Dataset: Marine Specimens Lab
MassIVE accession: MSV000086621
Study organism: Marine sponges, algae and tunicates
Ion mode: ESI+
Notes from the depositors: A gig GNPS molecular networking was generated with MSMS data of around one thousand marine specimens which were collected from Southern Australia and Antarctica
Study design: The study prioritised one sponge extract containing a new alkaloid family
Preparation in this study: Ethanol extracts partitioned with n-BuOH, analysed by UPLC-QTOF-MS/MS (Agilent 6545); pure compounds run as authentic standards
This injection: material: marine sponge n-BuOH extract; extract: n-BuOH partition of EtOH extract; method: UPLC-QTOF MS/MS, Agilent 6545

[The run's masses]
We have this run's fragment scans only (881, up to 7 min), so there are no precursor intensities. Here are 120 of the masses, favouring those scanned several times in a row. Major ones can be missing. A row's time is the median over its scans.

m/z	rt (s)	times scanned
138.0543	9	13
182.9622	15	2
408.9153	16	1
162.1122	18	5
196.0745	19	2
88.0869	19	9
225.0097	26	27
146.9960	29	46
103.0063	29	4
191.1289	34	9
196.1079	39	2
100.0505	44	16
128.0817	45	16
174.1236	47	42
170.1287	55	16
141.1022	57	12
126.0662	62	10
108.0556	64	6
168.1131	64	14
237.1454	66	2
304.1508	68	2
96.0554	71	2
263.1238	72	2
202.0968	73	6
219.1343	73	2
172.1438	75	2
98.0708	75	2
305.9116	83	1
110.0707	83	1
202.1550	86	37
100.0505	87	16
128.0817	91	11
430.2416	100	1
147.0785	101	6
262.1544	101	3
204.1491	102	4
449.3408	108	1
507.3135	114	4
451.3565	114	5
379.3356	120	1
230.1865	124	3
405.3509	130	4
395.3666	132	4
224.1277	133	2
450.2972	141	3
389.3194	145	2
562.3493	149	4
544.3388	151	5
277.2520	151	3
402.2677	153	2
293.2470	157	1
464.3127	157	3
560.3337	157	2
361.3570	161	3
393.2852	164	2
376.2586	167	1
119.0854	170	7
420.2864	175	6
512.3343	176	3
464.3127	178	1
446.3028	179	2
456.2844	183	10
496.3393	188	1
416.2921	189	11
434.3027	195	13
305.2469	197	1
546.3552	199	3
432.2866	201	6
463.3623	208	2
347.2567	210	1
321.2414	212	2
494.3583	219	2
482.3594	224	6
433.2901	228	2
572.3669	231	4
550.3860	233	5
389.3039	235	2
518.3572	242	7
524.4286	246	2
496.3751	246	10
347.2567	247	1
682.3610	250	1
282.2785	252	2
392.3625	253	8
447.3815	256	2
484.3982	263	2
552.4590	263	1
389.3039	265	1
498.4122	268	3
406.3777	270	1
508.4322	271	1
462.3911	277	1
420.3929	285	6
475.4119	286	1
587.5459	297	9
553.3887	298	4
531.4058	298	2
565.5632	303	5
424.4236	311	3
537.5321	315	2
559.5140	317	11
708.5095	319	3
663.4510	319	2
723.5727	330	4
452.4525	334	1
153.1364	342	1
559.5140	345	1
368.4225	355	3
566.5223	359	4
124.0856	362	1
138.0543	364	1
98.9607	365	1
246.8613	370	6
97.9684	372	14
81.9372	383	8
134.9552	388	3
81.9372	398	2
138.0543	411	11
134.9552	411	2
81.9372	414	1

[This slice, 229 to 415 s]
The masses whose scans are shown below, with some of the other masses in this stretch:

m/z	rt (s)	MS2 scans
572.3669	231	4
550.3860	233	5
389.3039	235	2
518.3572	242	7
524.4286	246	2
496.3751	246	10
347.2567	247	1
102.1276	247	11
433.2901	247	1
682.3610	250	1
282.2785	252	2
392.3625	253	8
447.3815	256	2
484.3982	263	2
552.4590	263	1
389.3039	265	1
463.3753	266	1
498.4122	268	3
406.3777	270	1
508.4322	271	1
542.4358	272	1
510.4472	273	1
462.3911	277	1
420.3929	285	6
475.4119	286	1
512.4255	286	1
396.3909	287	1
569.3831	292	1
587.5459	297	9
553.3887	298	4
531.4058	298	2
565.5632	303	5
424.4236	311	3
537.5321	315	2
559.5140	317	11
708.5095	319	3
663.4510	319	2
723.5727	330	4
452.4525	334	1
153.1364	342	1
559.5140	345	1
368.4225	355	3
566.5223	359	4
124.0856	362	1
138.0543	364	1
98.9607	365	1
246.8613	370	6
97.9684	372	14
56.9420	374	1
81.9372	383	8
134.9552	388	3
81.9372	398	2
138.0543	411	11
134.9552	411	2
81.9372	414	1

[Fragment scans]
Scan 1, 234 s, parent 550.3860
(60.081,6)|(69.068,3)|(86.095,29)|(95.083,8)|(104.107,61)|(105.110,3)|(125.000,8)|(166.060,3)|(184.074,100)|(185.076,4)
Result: [M+H]+ of LPC 20:1, C28H56NO7P (rule-based lipid annotation).
Annotated peaks:
- 60.081 C3H10N+
- 86.095 C5H12N+
- 104.107 C5H14NO+
- 125.000 C2H6O4P+

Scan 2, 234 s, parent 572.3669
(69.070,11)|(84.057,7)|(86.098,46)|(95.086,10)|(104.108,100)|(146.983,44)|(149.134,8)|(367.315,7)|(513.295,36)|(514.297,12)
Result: Elutes with scan 1, and together they fit one molecule, C28H56NO7P, as [M+H]+ there and [M+Na]+ here. The ion is then C28H56NNaO7P+.
Annotated peaks:
- 69.070 C5H9+
- 95.086 C7H11+
- 104.108 C5H14NO+
- 513.295 C25H47NaO7P+

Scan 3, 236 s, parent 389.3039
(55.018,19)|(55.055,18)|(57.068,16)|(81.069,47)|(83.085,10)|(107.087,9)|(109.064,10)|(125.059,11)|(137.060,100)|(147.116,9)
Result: Ion formula C25H41O3+; adduct and structure open. (p = 0.99).
Annotated peaks:
- 55.018 C3H3O+
- 55.055 C4H7+
- 81.069 C6H9+
- 83.085 C6H11+
- 109.064 C7H9O+
- 125.059 C7H9O2+
- 137.060 C8H9O2+
- 147.116 C11H15+

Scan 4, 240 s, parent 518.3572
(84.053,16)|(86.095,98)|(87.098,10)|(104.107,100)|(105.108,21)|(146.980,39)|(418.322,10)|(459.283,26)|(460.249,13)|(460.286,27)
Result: A weak lead: LPC O-17:0, C25H54NO6P, [M+Na]+. (p = 0.67).
Annotated peaks:
- 86.095 C5H12N+
- 104.107 C5H14NO+
- 459.283 C22H45NaO6P+

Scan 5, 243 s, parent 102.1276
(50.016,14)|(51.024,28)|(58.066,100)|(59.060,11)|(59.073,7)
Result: [M+H]+ of C6H15N, probably Triethylamine, CCN(CC)CC. (p = 0.76).
Structure candidates for C6H15N [M+H]+, most likely first:
- Triethylamine, CCN(CC)CC (76%)
- not listed (24%)
Annotated peaks:
- 58.066 C3H8N+

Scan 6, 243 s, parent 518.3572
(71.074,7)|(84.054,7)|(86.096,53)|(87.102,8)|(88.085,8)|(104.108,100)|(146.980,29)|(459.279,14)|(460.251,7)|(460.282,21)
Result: A weak lead: LPC O-17:0, C25H54NO6P, [M+Na]+. This ion alone may not settle the call. (p = 0.62).
Annotated peaks:
- 86.096 C5H12N+
- 104.108 C5H14NO+
- 460.282 C21H44NNaO6P+

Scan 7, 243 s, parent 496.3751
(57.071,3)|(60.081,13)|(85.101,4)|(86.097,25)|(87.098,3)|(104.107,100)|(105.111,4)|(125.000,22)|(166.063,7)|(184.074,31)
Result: Elutes with scan 4, and the two masses fit one molecule, C25H54NO6P, as [M+Na]+ there and [M+H]+ here. A weak lead: LPC O-17:0, C25H54NO6P, [M+H]+. (p = 0.66).
Annotated peaks:
- 60.081 C3H10N+
- 86.097 C5H12N+
- 104.107 C5H14NO+
- 125.000 C2H6O4P+
- 166.063 C5H13NO3P+
- 184.074 C5H15NO4P+

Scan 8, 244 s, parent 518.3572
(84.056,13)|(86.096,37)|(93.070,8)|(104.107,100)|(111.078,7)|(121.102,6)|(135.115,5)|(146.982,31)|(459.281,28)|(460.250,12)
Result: A weak lead: LPC O-17:0, C25H54NO6P, [M+Na]+. A better scan would help confirm this. (p = 0.69).
Annotated peaks:
- 86.096 C5H12N+
- 93.070 C7H9+
- 104.107 C5H14NO+
- 111.078 C5H12NaO+
- 121.102 C9H13+
- 146.982 C2H5NaO4P+
- 459.281 C22H45NaO6P+

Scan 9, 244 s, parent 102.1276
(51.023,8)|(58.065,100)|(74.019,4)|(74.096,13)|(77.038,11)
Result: [M+H]+ of C6H15N, probably Triethylamine, CCN(CC)CC. (p = 0.75).
Structure candidates for C6H15N [M+H]+, most likely first:
- Triethylamine, CCN(CC)CC (75%)
- not listed (25%)
Annotated peaks:
- 58.065 C3H8N+
- 74.096 C4H12N+

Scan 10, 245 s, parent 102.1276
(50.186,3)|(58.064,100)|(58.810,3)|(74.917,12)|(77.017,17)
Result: Likely formula C6H15N ([M+H]+, ion C6H16N+). (p = 0.96). Likely class: Organonitrogen compounds.
Structure candidates for C6H15N [M+H]+, most likely first:
- Triethylamine, CCN(CC)CC (37%)
- 1,3-Dimethylbutylamine, CC(C)CC(C)N (14%)
- Dipropylamine, CCCNCCC (8%)
- not listed (41%)
Annotated peaks:
- 58.064 C3H8N+

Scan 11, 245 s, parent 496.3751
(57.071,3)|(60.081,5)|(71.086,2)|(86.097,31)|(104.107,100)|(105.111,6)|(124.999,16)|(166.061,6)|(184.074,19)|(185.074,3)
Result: Elutes with scan 4, and together they fit one molecule, C25H54NO6P, as [M+Na]+ there and [M+H]+ here. Probably LPC O-17:0, C25H54NO6P, as [M+H]+. (p = 0.79).
Annotated peaks:
- 60.081 C3H10N+
- 86.097 C5H12N+
- 104.107 C5H14NO+
- 124.999 C2H6O4P+
- 166.061 C5H13NO3P+
- 184.074 C5H15NO4P+

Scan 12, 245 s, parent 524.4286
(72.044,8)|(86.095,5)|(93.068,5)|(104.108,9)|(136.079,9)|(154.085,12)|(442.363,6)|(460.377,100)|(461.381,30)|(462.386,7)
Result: Best ion formula, uncertain: C31H58NO5+. The call may need more than this one scan. (p = 0.53).
Annotated peaks:
- 154.085 C8H12NO2+
- 460.377 C29H50NO3+

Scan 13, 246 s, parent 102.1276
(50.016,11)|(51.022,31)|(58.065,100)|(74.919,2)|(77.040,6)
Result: [M+H]+ of C6H15N, probably Triethylamine, CCN(CC)CC. (p = 0.76).
Structure candidates for C6H15N [M+H]+, most likely first:
- Triethylamine, CCN(CC)CC (76%)
- not listed (24%)
Annotated peaks:
- 58.065 C3H8N+

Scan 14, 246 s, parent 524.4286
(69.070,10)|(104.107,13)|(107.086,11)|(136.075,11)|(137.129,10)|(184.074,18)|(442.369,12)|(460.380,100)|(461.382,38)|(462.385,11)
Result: Best ion formula, uncertain: C31H58NO5+. (p = 0.57).
Annotated peaks:
- 69.070 C5H9+
- 104.107 C5H14NO+
- 107.086 C8H11+
- 136.075 C8H10NO+
- 442.369 C29H48NO2+
- 460.380 C29H50NO3+

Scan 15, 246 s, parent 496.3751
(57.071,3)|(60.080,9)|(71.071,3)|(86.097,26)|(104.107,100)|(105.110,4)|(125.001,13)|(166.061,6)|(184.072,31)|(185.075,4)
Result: Appears at about the same time as scan 4, and together they fit one molecule, C25H54NO6P, as [M+Na]+ there and [M+H]+ here. A weak lead: LPC O-17:0, C25H54NO6P, [M+H]+. (p = 0.67).
Annotated peaks:
- 60.080 C3H10N+
- 86.097 C5H12N+
- 104.107 C5H14NO+
- 125.001 C2H6O4P+
- 166.061 C5H13NO3P+
- 184.072 C5H15NO4P+

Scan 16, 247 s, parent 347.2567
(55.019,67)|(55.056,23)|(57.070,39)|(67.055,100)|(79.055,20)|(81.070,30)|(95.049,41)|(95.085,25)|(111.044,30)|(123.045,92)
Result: Ion formula C22H35O3+; adduct and structure open. (p = 0.99).
Annotated peaks:
- 55.019 C3H3O+
- 57.070 C4H9+
- 67.055 C5H7+
- 79.055 C6H7+
- 81.070 C6H9+
- 95.049 C6H7O+
- 95.085 C7H11+
- 111.044 C6H7O2+
- 123.045 C7H7O2+

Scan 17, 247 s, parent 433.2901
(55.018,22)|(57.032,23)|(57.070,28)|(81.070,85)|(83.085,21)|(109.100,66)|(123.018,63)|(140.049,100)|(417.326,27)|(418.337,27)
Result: Small ions: 83.085 C6H11+, 81.070 C6H9+, 57.070 C4H9+, 55.018 C3H3O+.

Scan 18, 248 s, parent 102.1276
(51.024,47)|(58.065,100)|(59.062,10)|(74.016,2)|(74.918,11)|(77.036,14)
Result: Likely formula C6H15N ([M+H]+, ion C6H16N+). (p = 0.85). Likely class: Organonitrogen compounds.
Structure candidates, most likely first:
- Triethylamine, CCN(CC)CC as [M+H]+ (41%)
- trimethyl(propyl)azanium, CCC[N+](C)(C)C as [M]+ (6%)
- N,N-dimethylbutylamine, CCCCN(C)C as [M+H]+ (5%)
- hexylamine, CCCCCCN as [M+H]+ (3%)
- not listed (45%)
Annotated peaks:
- 58.065 C3H8N+

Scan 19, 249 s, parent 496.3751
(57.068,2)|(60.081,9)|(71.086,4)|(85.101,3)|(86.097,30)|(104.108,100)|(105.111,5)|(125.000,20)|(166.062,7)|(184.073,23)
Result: Appears at about the same time as scan 4, and together they fit one molecule, C25H54NO6P, as [M+Na]+ there and [M+H]+ here. Probably LPC O-17:0, C25H54NO6P, as [M+H]+. (p = 0.78).
Annotated peaks:
- 60.081 C3H10N+
- 71.086 C5H11+
- 86.097 C5H12N+
- 104.108 C5H14NO+
- 125.000 C2H6O4P+
- 166.062 C5H13NO3P+
- 184.073 C5H15NO4P+

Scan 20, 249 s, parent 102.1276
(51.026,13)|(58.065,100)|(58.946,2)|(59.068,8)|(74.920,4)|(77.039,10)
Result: Likely formula C6H15N ([M+H]+, ion C6H16N+). A better scan would help confirm this. (p = 0.90).
Structure candidates for C6H15N [M+H]+, most likely first:
- Triethylamine, CCN(CC)CC (27%)
- 1,3-Dimethylbutylamine, CC(C)CC(C)N (10%)
- Dipropylamine, CCCNCCC (10%)
- N,N-dimethylbutylamine, CCCCN(C)C (7%)
- not listed (46%)
Annotated peaks:
- 58.065 C3H8N+

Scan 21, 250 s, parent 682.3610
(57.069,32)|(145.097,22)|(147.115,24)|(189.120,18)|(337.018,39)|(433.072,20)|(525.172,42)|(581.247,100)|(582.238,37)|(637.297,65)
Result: Small ions: 57.069 C4H9+.

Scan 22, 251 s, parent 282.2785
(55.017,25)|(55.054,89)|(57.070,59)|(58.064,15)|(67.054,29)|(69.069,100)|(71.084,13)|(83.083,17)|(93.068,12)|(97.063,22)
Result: Likely formula C18H35NO ([M+H]+, ion C18H36NO+). (p = 0.89).
Annotated peaks:
- 55.017 C3H3O+
- 55.054 C4H7+
- 57.070 C4H9+
- 58.064 C3H8N+
- 67.054 C5H7+
- 69.069 C5H9+

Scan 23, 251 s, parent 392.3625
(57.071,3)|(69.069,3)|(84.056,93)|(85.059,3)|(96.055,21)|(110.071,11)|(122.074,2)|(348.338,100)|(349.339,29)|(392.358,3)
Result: Ranked ion formulas (unconfirmed): C24H46N3O+, score 0.27; C22H51NO2P+, score 0.23.

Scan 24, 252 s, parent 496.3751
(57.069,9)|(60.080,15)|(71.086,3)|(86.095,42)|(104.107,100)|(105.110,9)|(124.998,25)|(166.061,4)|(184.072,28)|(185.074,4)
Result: This mass peaks at the same time as that of scan 4, and the two masses fit one molecule, C25H54NO6P, as [M+Na]+ there and [M+H]+ here. A weak lead: LPC O-17:0, C25H54NO6P, [M+H]+. (p = 0.66).
Annotated peaks:
- 57.069 C4H9+
- 60.080 C3H10N+
- 86.095 C5H12N+
- 104.107 C5H14NO+
- 124.998 C2H6O4P+
- 184.072 C5H15NO4P+

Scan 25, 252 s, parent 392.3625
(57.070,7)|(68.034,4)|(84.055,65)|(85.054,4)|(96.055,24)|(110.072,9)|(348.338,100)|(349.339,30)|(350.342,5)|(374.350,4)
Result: Ranked ion formulas (unconfirmed): C24H46N3O+, score 0.69. If right, neutral C24H45N3O, [M+H]+. If C24H46N3O+: fragments: 374.350 C24H44N3+, 348.338 C22H42N3+, 110.072 C5H8N3+, 96.055 C4H6N3+, 84.055 C3H6N3+, 57.070 C4H9+.

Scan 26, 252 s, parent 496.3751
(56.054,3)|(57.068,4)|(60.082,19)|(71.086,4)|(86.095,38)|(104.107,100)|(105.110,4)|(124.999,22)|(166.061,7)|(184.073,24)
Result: This mass peaks at the same time as that of scan 4, and the two masses fit one molecule, C25H54NO6P, as [M+Na]+ there and [M+H]+ here. A weak lead: LPC O-17:0, C25H54NO6P, [M+H]+. (p = 0.66).
Annotated peaks:
- 60.082 C3H10N+
- 71.086 C5H11+
- 86.095 C5H12N+
- 104.107 C5H14NO+
- 124.999 C2H6O4P+
- 184.073 C5H15NO4P+

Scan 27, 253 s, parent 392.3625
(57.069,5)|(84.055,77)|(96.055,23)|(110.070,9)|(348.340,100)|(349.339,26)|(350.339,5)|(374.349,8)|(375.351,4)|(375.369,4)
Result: Ranked ion formulas (unconfirmed): C24H46N3O+, score 0.72. If right, neutral C24H45N3O, [M+H]+. If C24H46N3O+: fragments: 374.349 C24H44N3+, 350.339 C23H44NO+, 348.340 C22H42N3+, 110.070 C5H8N3+, 96.055 C4H6N3+, 84.055 C3H6N3+, 57.069 C4H9+.

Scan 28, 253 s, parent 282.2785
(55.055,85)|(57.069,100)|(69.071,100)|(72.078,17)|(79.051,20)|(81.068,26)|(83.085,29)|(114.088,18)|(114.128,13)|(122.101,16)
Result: Likely formula C18H35NO ([M+H]+, ion C18H36NO+). (p = 0.89).
Annotated peaks:
- 55.055 C4H7+
- 57.069 C4H9+
- 69.071 C5H9+
- 81.068 C6H9+
- 83.085 C6H11+
- 114.128 C7H16N+

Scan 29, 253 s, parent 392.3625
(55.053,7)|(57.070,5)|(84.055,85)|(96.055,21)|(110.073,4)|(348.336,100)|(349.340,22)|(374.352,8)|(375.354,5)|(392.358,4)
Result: Ranked ion formulas (unconfirmed): C24H46N3O+, score 0.59. If right, neutral C24H45N3O, [M+H]+. If C24H46N3O+: assigned ions: 374.352 C24H44N3+, 348.336 C22H42N3+, 96.055 C4H6N3+, 84.055 C3H6N3+, 57.070 C4H9+, 55.053 C4H7+.

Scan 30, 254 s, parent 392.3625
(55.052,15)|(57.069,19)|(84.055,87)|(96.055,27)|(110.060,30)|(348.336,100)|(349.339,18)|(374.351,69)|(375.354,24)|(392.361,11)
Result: Losses from the precursor: H2O to 374.351. Ranked ion formulas (unconfirmed): C24H46N3O+, score 0.65. If right, neutral C24H45N3O, [M+H]+. If C24H46N3O+: assigned product ions: 374.351 C24H44N3+, 348.336 C22H42N3+, 110.060 C6H8NO+, 96.055 C4H6N3+, 84.055 C3H6N3+, 57.069 C4H9+.

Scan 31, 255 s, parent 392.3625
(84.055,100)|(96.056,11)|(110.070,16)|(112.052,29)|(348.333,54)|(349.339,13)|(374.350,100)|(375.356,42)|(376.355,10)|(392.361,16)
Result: Unassigned.

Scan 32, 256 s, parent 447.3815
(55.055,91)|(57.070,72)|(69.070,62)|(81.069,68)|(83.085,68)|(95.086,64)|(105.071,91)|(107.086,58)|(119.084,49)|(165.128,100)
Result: Best ion formula, uncertain: C29H51O3+. (p = 0.88).
Annotated peaks:
- 55.055 C4H7+
- 57.070 C4H9+
- 69.070 C5H9+
- 81.069 C6H9+
- 83.085 C6H11+
- 95.086 C7H11+
- 105.071 C8H9+
- 107.086 C8H11+
- 119.084 C9H11+
- 165.128 C11H17O+

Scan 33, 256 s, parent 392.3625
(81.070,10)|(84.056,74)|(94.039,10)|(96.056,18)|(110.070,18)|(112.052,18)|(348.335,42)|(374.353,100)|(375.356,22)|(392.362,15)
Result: Losses from the precursor: H2O to 374.353. Ranked ion formulas (unconfirmed): C24H46N3O+, score 0.83. If right, neutral C24H45N3O, [M+H]+. If C24H46N3O+: fragments: 374.353 C24H44N3+, 348.335 C22H42N3+, 112.052 C4H6N3O+, 110.070 C5H8N3+, 96.056 C4H6N3+, 94.039 C4H4N3+, 84.056 C3H6N3+, 81.070 C6H9+.

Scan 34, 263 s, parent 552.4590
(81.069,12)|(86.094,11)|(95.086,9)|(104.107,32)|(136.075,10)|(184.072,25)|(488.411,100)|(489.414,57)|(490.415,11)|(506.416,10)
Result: Best ion formula, uncertain: C33H62NO5+. (p = 0.57).
Annotated peaks:
- 81.069 C6H9+
- 95.086 C7H11+
- 104.107 C5H14NO+
- 136.075 C8H10NO+
- 488.411 C31H54NO3+
- 506.416 C31H56NO4+

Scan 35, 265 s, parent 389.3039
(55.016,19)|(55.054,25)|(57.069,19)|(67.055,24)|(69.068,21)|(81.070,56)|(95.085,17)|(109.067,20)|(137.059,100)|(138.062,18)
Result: Ion formula C25H41O3+; adduct and structure open. (p = 0.99).
Annotated peaks:
- 55.016 C3H3O+
- 55.054 C4H7+
- 57.069 C4H9+
- 67.055 C5H7+
- 69.068 C5H9+
- 81.070 C6H9+
- 95.085 C7H11+
- 137.059 C8H9O2+

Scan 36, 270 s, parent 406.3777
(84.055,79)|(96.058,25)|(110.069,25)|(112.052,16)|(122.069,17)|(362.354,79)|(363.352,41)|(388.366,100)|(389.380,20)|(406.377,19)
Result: Best ion formula, uncertain: C25H48N3O+. (p = 0.59).
Annotated peaks:
- 84.055 C3H6N3+
- 112.052 C4H6N3O+
- 362.354 C23H44N3+
- 388.366 C25H46N3+
- 406.377 C25H48N3O+ precursor

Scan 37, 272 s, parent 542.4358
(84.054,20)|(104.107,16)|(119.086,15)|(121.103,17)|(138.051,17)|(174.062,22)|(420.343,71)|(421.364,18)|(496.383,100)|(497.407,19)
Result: Small ions: 119.086 C9H11+, 104.107 C5H14NO+, 84.054 C3H6N3+.

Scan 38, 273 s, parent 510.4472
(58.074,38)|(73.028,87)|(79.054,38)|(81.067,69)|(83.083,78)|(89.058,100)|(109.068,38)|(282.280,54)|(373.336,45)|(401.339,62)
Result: Small ions: 73.028 C3H5O2+.

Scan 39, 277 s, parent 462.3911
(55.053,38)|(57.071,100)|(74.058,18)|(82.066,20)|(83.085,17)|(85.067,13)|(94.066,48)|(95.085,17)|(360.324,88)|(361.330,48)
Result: Ranked ion formulas (unconfirmed): C29H52NO3+, score 0.70. If right, neutral C29H51NO3, [M+H]+. If C29H52NO3+: fragments: 360.324 C24H42NO+, 95.085 C7H11+, 94.066 C6H8N+, 83.085 C6H11+, 82.066 C5H8N+, 57.071 C4H9+, 55.053 C4H7+.

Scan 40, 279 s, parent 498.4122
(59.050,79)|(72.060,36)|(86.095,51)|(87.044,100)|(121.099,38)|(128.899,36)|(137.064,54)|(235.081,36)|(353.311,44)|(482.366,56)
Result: Small ions: 87.044 C4H7O2+, 86.095 C5H12N+, 59.050 C3H7O+.

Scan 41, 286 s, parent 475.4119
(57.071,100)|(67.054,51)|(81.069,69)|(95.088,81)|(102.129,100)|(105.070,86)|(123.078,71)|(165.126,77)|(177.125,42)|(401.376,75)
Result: Small ions: 105.070 C8H9+, 102.129 C6H16N+, 57.071 C4H9+.

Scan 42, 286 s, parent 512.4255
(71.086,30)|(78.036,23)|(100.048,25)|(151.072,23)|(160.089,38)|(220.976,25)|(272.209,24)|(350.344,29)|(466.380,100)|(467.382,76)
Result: Small ions: 71.086 C5H11+.

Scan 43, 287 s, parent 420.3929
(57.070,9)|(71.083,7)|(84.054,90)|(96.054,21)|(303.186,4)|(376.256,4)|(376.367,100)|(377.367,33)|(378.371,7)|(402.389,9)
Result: Small ions: 84.054 C3H6N3+, 57.070 C4H9+. Ranked ion formulas (unconfirmed): C26H50N3O+, score 0.44.

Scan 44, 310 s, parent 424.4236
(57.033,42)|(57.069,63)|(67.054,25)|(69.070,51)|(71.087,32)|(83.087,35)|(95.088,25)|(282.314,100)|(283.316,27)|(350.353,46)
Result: Small ions: 83.087 C6H11+, 69.070 C5H9+, 67.054 C5H7+, 57.069 C4H9+, 57.033 C3H5O+. Ranked ion formulas (unconfirmed): C26H54N3O+, score 0.18.

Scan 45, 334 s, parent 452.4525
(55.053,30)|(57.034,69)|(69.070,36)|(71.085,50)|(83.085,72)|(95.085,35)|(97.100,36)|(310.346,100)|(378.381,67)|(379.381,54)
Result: Small ions: 83.085 C6H11+, 71.085 C5H11+, 69.070 C5H9+, 57.034 C3H5O+, 55.053 C4H7+.

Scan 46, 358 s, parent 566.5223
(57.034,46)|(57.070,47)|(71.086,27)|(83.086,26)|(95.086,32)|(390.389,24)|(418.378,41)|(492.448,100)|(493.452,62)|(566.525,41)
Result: Small ions: 95.086 C7H11+, 83.086 C6H11+, 71.086 C5H11+, 57.070 C4H9+, 57.034 C3H5O+.

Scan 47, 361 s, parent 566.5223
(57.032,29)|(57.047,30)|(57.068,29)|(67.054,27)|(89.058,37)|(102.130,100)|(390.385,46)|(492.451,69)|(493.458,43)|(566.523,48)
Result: No confident match or formula.

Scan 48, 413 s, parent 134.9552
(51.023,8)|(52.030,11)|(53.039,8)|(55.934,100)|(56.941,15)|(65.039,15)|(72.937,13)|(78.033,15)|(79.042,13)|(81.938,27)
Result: Probably not a sample metabolite as such: iron adduct ion, FeC2H7OS+. (p = 0.97)

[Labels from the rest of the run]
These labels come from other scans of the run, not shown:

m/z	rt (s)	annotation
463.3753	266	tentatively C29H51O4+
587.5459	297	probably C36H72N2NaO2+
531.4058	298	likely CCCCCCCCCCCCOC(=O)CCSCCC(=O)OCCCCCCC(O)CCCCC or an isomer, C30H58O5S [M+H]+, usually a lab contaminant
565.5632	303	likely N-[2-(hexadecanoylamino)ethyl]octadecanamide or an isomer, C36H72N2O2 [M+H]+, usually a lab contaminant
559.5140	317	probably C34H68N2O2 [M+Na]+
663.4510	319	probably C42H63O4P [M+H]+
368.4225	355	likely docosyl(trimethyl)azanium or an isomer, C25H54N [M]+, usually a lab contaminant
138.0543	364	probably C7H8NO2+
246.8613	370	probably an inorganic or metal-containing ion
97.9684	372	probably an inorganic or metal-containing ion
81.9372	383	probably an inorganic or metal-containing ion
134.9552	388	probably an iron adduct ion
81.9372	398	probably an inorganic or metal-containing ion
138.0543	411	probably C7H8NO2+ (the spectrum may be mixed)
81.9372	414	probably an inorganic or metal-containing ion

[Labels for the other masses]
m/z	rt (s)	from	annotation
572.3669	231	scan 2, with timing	probably [M+Na]+ of the molecule that gives 550.3860 (LPC 20:1)
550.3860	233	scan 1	LPC 20:1, C28H56NO7P [M+H]+
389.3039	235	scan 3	C25H41O3+
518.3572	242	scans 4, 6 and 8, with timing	probably [M+Na]+ of the molecule that gives 496.3751 (likely LPC O-17:0)
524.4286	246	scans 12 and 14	tentatively C31H58NO5+
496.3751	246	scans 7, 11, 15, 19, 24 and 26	likely LPC O-17:0, C25H54NO6P [M+H]+
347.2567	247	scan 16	C22H35O3+
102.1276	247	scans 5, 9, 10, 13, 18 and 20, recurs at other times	likely Triethylamine, C6H15N [M+H]+, usually a lab contaminant (perhaps background, or a peak's tail)
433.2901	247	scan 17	unassigned
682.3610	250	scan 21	unassigned
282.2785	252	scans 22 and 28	probably C18H35NO [M+H]+
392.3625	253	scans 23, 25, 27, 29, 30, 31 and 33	unassigned
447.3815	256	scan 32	tentatively C29H51O3+
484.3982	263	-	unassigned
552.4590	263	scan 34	tentatively C33H62NO5+
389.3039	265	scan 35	C25H41O3+
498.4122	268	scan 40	unassigned
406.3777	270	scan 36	tentatively C25H48N3O+
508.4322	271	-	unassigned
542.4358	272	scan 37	unassigned
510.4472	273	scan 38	unassigned
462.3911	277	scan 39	unassigned
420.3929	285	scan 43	unassigned
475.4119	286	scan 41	unassigned
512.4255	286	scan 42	unassigned
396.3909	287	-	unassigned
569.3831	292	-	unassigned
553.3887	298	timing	probably [M+Na]+ of the molecule that gives 531.4058 (likely CCCCCCCCCCCCOC(=O)CCSCCC(=O)OCCCCCCC(O)CCCCC or an isomer), usually a lab contaminant
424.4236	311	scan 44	unassigned
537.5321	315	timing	probably [M+H]+ of the molecule that gives 559.5140 (C34H68N2O2)
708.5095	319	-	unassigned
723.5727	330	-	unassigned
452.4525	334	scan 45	unassigned
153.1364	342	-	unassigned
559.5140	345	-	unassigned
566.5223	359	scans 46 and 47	unassigned
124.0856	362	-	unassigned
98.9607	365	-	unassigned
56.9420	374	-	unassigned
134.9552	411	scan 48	probably an iron adduct ion

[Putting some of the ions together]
- At 233 s, 2 masses probably come from one molecule, LPC 20:1 (C28H56NO7P): 550.3860 [M+H]+ and 572.3669 [M+Na]+.
- At 246 s, 2 masses probably come from one molecule, likely LPC O-17:0 (C25H54NO6P): 496.3751 [M+H]+ and 518.3572 [M+Na]+.
- At 298 s, 2 masses probably come from one molecule, likely CCCCCCCCCCCCOC(=O)CCSCCC(=O)OCCCCCCC(O)CCCCC or an isomer (C30H58O5S), usually a lab contaminant: 531.4058 [M+H]+ and 553.3887 [M+Na]+.
- At 317 s, 2 masses probably come from one molecule, C34H68N2O2: 559.5140 [M+Na]+ and 537.5321 [M+H]+.